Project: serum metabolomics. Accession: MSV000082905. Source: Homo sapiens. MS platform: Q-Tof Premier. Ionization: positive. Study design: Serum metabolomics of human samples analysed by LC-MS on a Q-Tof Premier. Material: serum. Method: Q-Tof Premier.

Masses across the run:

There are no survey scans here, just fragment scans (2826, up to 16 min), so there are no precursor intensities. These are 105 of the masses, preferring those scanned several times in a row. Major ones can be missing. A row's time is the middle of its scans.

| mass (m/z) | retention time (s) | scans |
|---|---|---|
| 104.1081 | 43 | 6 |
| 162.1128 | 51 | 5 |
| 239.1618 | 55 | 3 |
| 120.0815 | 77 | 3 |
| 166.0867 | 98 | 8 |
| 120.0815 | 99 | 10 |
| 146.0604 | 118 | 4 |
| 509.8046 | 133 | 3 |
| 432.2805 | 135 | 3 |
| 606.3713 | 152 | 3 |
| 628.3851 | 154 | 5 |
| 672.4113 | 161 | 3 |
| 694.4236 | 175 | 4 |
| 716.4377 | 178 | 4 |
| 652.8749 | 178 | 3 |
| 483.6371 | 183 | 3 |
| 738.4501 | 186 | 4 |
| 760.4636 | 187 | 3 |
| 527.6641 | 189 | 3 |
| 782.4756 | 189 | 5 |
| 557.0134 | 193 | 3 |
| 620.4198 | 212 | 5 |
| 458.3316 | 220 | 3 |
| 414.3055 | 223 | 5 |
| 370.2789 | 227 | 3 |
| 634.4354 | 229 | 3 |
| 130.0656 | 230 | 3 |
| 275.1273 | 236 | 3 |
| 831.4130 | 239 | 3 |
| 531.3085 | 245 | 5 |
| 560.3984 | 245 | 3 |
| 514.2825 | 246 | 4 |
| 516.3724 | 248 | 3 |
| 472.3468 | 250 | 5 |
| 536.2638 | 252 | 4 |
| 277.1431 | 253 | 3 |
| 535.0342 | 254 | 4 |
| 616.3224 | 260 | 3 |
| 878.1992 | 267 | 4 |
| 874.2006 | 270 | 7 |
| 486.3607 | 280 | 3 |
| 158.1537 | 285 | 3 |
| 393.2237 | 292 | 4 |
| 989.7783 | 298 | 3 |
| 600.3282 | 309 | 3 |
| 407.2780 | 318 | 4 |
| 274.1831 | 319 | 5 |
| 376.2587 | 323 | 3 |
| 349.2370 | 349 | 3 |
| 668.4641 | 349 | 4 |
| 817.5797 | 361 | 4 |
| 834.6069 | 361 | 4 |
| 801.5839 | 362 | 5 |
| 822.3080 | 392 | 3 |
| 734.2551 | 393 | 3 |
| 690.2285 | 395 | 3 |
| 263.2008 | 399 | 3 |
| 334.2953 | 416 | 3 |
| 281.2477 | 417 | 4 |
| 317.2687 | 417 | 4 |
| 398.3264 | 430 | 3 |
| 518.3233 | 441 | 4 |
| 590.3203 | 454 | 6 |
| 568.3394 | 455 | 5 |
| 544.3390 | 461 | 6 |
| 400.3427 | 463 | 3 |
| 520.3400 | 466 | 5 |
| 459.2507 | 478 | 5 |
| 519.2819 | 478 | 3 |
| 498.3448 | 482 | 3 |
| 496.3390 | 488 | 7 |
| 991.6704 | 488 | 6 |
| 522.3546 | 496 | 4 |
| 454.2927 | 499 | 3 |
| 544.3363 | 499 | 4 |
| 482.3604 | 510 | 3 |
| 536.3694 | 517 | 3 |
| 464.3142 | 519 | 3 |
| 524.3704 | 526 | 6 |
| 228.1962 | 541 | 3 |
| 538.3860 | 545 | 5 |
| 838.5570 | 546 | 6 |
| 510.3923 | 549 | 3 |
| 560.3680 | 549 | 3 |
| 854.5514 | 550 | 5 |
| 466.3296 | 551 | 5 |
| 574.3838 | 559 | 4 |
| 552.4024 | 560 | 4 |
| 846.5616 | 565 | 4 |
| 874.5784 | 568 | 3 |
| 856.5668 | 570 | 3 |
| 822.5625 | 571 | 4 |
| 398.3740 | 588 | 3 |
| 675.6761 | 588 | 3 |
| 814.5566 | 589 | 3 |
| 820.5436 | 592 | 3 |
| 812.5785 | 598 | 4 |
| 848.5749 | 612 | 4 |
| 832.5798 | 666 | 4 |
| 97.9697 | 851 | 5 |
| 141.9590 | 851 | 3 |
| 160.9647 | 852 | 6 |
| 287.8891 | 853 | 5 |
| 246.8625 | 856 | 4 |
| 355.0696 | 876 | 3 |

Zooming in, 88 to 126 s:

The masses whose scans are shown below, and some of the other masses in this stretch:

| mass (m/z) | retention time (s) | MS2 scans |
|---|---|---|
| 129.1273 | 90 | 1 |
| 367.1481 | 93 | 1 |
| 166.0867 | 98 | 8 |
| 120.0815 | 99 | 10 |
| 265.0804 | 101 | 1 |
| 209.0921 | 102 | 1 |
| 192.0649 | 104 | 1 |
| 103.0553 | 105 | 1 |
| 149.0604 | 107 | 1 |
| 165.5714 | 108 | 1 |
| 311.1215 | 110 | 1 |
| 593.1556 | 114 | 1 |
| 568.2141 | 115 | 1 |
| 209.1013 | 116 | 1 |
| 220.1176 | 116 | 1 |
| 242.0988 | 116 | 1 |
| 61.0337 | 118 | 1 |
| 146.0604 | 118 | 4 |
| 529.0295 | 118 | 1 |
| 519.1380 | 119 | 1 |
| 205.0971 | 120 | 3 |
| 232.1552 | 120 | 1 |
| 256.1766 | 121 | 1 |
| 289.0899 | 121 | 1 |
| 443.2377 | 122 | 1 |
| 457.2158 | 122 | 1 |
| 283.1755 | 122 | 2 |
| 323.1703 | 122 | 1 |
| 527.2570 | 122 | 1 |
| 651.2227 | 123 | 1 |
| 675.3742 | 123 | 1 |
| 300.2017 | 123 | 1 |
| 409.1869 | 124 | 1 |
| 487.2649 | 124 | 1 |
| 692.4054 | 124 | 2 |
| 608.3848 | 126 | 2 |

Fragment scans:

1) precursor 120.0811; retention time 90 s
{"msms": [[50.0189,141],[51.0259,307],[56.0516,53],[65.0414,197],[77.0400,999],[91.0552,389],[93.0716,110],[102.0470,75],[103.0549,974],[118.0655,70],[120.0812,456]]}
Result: Ion formula C8H10N+; adduct and structure open. May be an in-source fragment.
Annotated peaks: 77.0400 = C6H5+ (loss of C2H5N) | 91.0552 = C7H7+ (loss of CH3N) | 93.0716 = C7H9+ (loss of HCN) | 103.0549 = C8H7+ (loss of NH3) | 120.0812 = precursor

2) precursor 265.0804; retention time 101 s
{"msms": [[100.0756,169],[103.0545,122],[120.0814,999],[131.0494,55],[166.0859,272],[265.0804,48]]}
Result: Candidate ion formulas, none certain: C12H13N2O5+ 0.46. Fragments with one fitting formula: 120.0814 C8H10N+, 103.0545 C8H7+. Possible markers: 120.0814 (phenylalanine immonium).

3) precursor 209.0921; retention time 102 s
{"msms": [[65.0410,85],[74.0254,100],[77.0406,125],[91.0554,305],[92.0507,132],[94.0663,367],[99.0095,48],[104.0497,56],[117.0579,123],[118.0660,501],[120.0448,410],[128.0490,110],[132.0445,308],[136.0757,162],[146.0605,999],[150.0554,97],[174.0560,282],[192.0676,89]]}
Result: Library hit: Kynurenine; C10H12N2O3; [M+H]+; Nc1ccccc1C(=O)CC(N)C(=O)O.
Annotated peaks: 74.0254 = C2H4NO2+ (loss of C8H9NO) | 91.0554 = C7H7+ (loss of C3H6N2O3) | 92.0507 = C6H6N+ (*c1ccccc1N) | 94.0663 = C6H8N+ (*c1ccccc1N) | 99.0095 = C4H3O3+ (loss of C6H10N2) | 104.0497 = C7H6N+ (loss of C3H7NO3) | 118.0660 = C8H8N+ (loss of C2H5NO3) | 120.0448 = C7H6NO+ (*C(=O)c1ccccc1N) | 128.0490 = C9H6N+ | 132.0445 = C8H6NO+ (loss of C2H7NO2) | 136.0757 = C8H10NO+ (*CC(=O)c1ccccc1N) | 146.0605 = C9H8NO+ (loss of CH5NO2) | 150.0554 = C8H8NO2+ (loss of C2H5NO) | 174.0560 = C10H8NO2+ (loss of H2O + NH3) | 192.0676 = C10H10NO3+ (loss of NH3)

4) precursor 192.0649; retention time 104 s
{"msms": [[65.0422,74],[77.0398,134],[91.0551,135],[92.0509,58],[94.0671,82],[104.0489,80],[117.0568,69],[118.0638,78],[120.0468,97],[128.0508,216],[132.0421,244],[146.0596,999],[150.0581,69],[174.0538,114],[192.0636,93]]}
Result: Comes out with scan 3, and the two masses fit one molecule, C10H12N2O3, as [M+H]+ there and [M+H-NH3]+ here. Without that clue: [M+H]+ of C10H9NO3. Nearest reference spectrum (2-oxo-2,3-dihydro-1H-indol-3-yl)acetic acid, O=C(O)CC1C(=O)Nc2ccccc21; the fit is partial, so an isomer is as likely. Alternative with the same formula: 2-oxo-1,2,3,4-tetrahydroquinoline-4-carboxylic acid (O=C1CC(C(=O)O)c2ccccc2N1).
Annotated peaks: 77.0398 = C6H5+ (loss of C4H5NO3) | 91.0551 = C7H7+ (loss of C3H3NO3) | 104.0489 = C7H6N+ (loss of C3H4O3) | 128.0508 = C9H6N+ (loss of CH2O2 + H2O) | 146.0596 = C9H8NO+ (loss of CH2O2)

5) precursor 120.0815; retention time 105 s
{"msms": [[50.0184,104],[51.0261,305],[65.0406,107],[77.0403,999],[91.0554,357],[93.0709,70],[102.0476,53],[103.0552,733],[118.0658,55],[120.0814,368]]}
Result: Ion formula C8H10N+; adduct and structure open.
Annotated peaks: 77.0403 = C6H5+ (loss of C2H5N) | 91.0554 = C7H7+ (loss of CH3N) | 93.0709 = C7H9+ (loss of HCN) | 103.0552 = C8H7+ (loss of NH3) | 120.0814 = precursor

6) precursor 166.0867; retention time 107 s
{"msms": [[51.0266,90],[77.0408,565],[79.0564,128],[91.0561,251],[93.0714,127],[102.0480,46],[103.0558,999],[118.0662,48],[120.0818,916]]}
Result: Putatively Phenylalanine (C9H11NO2, [M+H]+): NC(Cc1ccccc1)C(=O)O.
Annotated peaks: 93.0714 = C7H9+ (*Cc1ccccc1) | 103.0558 = C8H7+ (loss of CH5NO2) | 118.0662 = C8H8N+ (loss of CH4O2) | 120.0818 = C8H10N+ phenylalanine immonium

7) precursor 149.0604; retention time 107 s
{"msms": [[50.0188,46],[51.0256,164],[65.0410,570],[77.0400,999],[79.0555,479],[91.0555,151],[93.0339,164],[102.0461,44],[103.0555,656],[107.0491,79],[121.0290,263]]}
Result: Ion formula C9H9O2+; adduct and structure open.
Annotated peaks: 77.0400 = C6H5+ (loss of C3H4O2) | 79.0555 = C6H7+ (loss of C3H2O2) | 91.0555 = C7H7+ (loss of C2H2O2) | 93.0339 = C6H5O+ (loss of C3H4O) | 103.0555 = C8H7+ (loss of CH2O2) | 107.0491 = C7H7O+ (loss of C2H2O) | 121.0290 = C7H5O2+ (loss of C2H4)

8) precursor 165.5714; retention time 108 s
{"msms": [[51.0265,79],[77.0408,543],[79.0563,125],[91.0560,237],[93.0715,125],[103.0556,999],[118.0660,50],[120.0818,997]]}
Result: No confident match or formula.

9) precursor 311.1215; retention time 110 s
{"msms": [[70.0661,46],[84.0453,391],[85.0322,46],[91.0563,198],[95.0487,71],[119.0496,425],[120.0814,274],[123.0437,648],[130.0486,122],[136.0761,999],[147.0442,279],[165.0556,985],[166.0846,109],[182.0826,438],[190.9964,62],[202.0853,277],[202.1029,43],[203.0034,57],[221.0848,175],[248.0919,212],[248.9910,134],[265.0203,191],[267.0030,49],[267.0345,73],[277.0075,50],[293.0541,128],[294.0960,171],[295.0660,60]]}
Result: Level 3: C14H18N2O6 | [M+H]+ | Glutamyltyrosine or isomer | NC(CCC(=O)NC(Cc1ccc(O)cc1)C(=O)O)C(=O)O.
Annotated peaks: 84.0453 = C4H6NO+ | 95.0487 = C6H7O+ | 119.0496 = C8H7O+ (loss of C6H12N2O5) | 123.0437 = C7H7O2+ (loss of C7H12N2O4) | 136.0761 = C8H10NO+ (loss of C6H9NO5) | 147.0442 = C9H7O2+ (loss of C5H12N2O4) | 165.0556 = C9H9O3+ (loss of C5H10N2O3) | 182.0826 = C9H12NO3+ (loss of C5H7NO3) | 202.0853 = C12H12NO2+ (loss of C2H7NO4) | 248.0919 = C13H14NO4+ (loss of CH5NO2) | 294.0960 = C14H16NO6+ (loss of NH3)

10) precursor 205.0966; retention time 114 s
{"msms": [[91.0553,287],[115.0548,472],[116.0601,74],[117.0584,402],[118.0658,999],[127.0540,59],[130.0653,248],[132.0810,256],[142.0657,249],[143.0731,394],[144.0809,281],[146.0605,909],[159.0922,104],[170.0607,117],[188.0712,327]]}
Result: C11H12N2O2, seen as [M+H]+. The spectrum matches Tryptophan, NC(Cc1c[nH]c2ccccc12)C(=O)O (MSI level 2).
Annotated peaks: 91.0553 = C7H7+ (loss of C4H6N2O2) | 115.0548 = C9H7+ (loss of C2H6N2O2) | 118.0658 = C8H8N+ (*c1c[nH]c2ccccc12) | 127.0540 = C10H7+ (loss of CH6N2O2) | 130.0653 = C9H8N+ indolylmethyl (quinolinium) | 132.0810 = C9H10N+ (*Cc1c[nH]c2ccccc12) | 142.0657 = C10H8N+ (loss of CH5NO2) | 144.0809 = C10H10N+ (loss of CH3NO2) | 146.0605 = C9H8NO+ (loss of C2H5NO) | 159.0922 = C10H11N2+ tryptophan immonium | 170.0607 = C11H8NO+ (loss of H2O + NH3) | 188.0712 = C11H10NO2+ (loss of NH3)

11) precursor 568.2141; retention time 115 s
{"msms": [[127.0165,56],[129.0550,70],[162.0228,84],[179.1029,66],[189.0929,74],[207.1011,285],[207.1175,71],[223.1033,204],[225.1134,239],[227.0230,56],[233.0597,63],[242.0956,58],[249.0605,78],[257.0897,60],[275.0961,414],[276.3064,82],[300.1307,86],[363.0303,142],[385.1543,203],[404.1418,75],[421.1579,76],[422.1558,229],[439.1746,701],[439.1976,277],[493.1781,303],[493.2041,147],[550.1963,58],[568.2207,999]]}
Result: Losses from the precursor: C5H7NO3 to 439.1746, C6H10O4 to 422.1558.

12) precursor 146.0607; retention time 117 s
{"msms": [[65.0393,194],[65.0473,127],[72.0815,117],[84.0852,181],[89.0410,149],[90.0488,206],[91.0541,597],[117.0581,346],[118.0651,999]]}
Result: Ion formula C9H8NO+; adduct and structure open. Class: Indoles and derivatives. May be an in-source fragment.
Annotated peaks: 65.0393 = C5H5+ (loss of C4H3NO) | 91.0541 = C7H7+ (loss of C2HNO) | 118.0651 = C8H8N+ (loss of CO)

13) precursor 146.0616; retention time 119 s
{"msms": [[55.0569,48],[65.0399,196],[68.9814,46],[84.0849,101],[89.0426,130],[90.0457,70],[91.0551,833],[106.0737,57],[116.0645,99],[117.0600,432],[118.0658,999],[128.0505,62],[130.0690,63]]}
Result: Fragments with one fitting formula: 128.0505 C9H6N+, 118.0658 C8H8N+, 91.0551 C7H7+, 65.0399 C5H5+. Possible markers: 91.0551 (benzyl or tropylium).

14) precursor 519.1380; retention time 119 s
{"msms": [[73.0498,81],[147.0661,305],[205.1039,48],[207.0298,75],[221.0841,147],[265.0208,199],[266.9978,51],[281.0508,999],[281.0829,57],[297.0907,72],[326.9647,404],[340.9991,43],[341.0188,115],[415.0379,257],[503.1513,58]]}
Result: Reads as siloxane background ion.

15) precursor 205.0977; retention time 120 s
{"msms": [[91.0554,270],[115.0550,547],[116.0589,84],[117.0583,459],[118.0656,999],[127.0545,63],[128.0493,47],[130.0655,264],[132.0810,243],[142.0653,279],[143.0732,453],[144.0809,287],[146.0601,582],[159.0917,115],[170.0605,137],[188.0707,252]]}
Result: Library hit: Tryptophan; C11H12N2O2; [M+H]+; NC(Cc1c[nH]c2ccccc12)C(=O)O.
Annotated peaks: 91.0554 = C7H7+ (loss of C4H6N2O2) | 115.0550 = C9H7+ (loss of C2H6N2O2) | 118.0656 = C8H8N+ (*c1c[nH]c2ccccc12) | 127.0545 = C10H7+ (loss of CH6N2O2) | 130.0655 = C9H8N+ indolylmethyl (quinolinium) | 132.0810 = C9H10N+ (*Cc1c[nH]c2ccccc12) | 142.0653 = C10H8N+ (loss of CH5NO2) | 144.0809 = C10H10N+ (loss of CH3NO2) | 146.0601 = C9H8NO+ (loss of C2H5NO) | 159.0917 = C10H11N2+ tryptophan immonium | 170.0605 = C11H8NO+ (loss of H2O + NH3) | 188.0707 = C11H10NO2+ (loss of NH3)

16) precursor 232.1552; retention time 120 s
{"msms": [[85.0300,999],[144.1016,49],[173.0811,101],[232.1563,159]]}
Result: Ion formula C11H22NO4+; adduct and structure open.
Annotated peaks: 85.0300 = C4H5O2+ (loss of C7H17NO2) | 144.1016 = C7H14NO2+ (loss of C4H8O2) | 173.0811 = C8H13O4+ (loss of C3H9N) | 232.1563 = precursor

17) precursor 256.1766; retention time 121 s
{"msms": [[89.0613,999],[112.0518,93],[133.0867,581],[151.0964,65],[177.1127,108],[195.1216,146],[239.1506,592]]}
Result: [M+NH4]+ of C10H22O6: pentaethylene glycol, OCCOCCOCCOCCOCCO.
Chance of each structure for C10H22O6 [M+NH4]+: 91% pentaethylene glycol, OCCOCCOCCOCCOCCO | 9% none of these
Annotated peaks: 89.0613 = C4H9O2+ (*CCOCCO) | 133.0867 = C6H13O3+ (*CCOCCOCCO) | 151.0964 = C6H15O4+ (*OCCOCCOCCO) | 177.1127 = C8H17O4+ (*CCOCCOCCOCCO) | 239.1506 = C10H23O6+ (loss of NH3)

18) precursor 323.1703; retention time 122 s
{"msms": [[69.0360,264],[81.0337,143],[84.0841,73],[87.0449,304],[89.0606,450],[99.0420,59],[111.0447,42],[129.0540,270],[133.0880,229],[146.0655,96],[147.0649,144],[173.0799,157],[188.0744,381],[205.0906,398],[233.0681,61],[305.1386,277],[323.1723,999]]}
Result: Fragments with one fitting formula: 89.0606 C4H9O2+, 87.0449 C4H7O2+. Possible markers: 89.0606 (polyethylene glycol unit).

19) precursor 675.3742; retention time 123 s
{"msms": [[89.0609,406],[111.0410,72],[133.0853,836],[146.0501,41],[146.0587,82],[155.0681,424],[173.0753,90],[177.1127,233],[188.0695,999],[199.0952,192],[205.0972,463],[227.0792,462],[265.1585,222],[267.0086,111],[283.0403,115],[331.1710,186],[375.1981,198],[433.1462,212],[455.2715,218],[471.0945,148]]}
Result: [2M+Na]+ of C14H30O8; best candidate, uncertain: heptaethylene glycol, OCCOCCOCCOCCOCCOCCOCCO. This ion alone may not settle the call.
Annotated peaks: 89.0609 = C4H9O2+ | 133.0853 = C6H13O3+ | 177.1127 = C8H17O4+

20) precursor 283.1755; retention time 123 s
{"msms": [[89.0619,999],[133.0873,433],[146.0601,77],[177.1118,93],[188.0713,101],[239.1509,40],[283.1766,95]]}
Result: [M+H]+ of Hexaethylene glycol (C12H26O7); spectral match. OCCOCCOCCOCCOCCOCCO.
Annotated peaks: 133.0873 = C6H13O3+ (*CCOCCOCCO) | 177.1118 = C8H17O4+ (*CCOCCOCCOCCO) | 239.1509 = C10H23O6+ (loss of C2H4O) | 283.1766 = precursor

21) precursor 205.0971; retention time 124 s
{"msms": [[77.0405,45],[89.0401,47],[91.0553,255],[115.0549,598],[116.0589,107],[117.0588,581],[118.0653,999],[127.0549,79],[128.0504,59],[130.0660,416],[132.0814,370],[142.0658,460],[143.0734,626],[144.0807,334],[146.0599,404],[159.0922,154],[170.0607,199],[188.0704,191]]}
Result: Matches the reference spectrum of Tryptophan. Formula C11H12N2O2, ion [M+H]+, structure NC(Cc1c[nH]c2ccccc12)C(=O)O.
Annotated peaks: 89.0401 = C7H5+ (loss of C4H8N2O2) | 91.0553 = C7H7+ (loss of C4H6N2O2) | 115.0549 = C9H7+ (loss of C2H6N2O2) | 118.0653 = C8H8N+ (*c1c[nH]c2ccccc12) | 127.0549 = C10H7+ (loss of CH6N2O2) | 128.0504 = C9H6N+ (loss of C2H7NO2) | 130.0660 = C9H8N+ indolylmethyl (quinolinium) | 132.0814 = C9H10N+ (*Cc1c[nH]c2ccccc12) | 142.0658 = C10H8N+ (loss of CH5NO2) | 144.0807 = C10H10N+ (loss of CH3NO2) | 146.0599 = C9H8NO+ (loss of C2H5NO) | 159.0922 = C10H11N2+ tryptophan immonium | 170.0607 = C11H8NO+ (loss of H2O + NH3)

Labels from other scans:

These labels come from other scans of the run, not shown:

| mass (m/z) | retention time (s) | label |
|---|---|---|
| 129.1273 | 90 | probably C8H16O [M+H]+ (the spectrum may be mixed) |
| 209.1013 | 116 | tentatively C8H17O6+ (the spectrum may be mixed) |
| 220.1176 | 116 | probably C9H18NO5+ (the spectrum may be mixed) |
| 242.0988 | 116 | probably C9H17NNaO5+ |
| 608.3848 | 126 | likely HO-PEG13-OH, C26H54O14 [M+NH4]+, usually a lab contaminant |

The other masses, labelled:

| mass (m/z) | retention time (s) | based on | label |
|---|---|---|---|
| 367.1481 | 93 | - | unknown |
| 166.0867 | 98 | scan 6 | putatively Phenylalanine, C9H11NO2 [M+H]+ |
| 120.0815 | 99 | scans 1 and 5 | C8H10N+ |
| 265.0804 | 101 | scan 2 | unknown |
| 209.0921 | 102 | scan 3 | putatively Kynurenine, C10H12N2O3 [M+H]+ |
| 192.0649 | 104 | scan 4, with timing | tentatively (2-oxo-2,3-dihydro-1H-indol-3-yl)acetic acid or an isomer, C10H9NO3 [M+H]+, though it may just be [M+H-NH3]+ of the molecule that gives 209.0921 (putatively Kynurenine) |
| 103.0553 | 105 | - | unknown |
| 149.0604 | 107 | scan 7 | C9H9O2+ |
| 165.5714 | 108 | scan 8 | unknown |
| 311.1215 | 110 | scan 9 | tentatively Glutamyltyrosine or an isomer, C14H18N2O6 [M+H]+ |
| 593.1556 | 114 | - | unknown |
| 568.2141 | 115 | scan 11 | unknown |
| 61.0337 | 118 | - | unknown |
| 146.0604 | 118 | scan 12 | C9H8NO+ |
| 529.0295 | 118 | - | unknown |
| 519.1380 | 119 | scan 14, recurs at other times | probably a siloxane background ion (perhaps background, or a peak's tail) |
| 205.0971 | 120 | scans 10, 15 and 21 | putatively Tryptophan, C11H12N2O2 [M+H]+ |
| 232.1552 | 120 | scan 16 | C11H22NO4+ |
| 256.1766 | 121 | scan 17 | pentaethylene glycol, C10H22O6 [M+NH4]+, usually a lab contaminant |
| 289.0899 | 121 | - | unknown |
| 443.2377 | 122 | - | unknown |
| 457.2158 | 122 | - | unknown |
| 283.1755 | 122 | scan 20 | putatively Hexaethylene glycol, C12H26O7 [M+H]+, usually a lab contaminant |
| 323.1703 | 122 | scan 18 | unknown |
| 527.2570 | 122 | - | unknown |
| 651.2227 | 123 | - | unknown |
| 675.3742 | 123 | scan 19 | tentatively heptaethylene glycol, C14H30O8 [2M+Na]+, usually a lab contaminant |
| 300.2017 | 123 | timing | probably [M+NH4]+ of the molecule that gives 283.1755 (putatively Hexaethylene glycol), usually a lab contaminant |
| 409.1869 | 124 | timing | probably [2M+H]+ of the molecule that gives 205.0971 (putatively Tryptophan) |
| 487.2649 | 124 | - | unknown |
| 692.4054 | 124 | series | probably an ethoxylated polymer, one of a series with steps of C2H4O |

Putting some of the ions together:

- At 120 s, 2 masses probably come from one molecule, putatively Tryptophan (C11H12N2O2): 205.0971 [M+H]+ and 409.1869 [2M+H]+.
- At 122 s, 2 masses probably come from one molecule, putatively Hexaethylene glycol (C12H26O7), usually a lab contaminant: 283.1755 [M+H]+ and 300.2017 [M+NH4]+.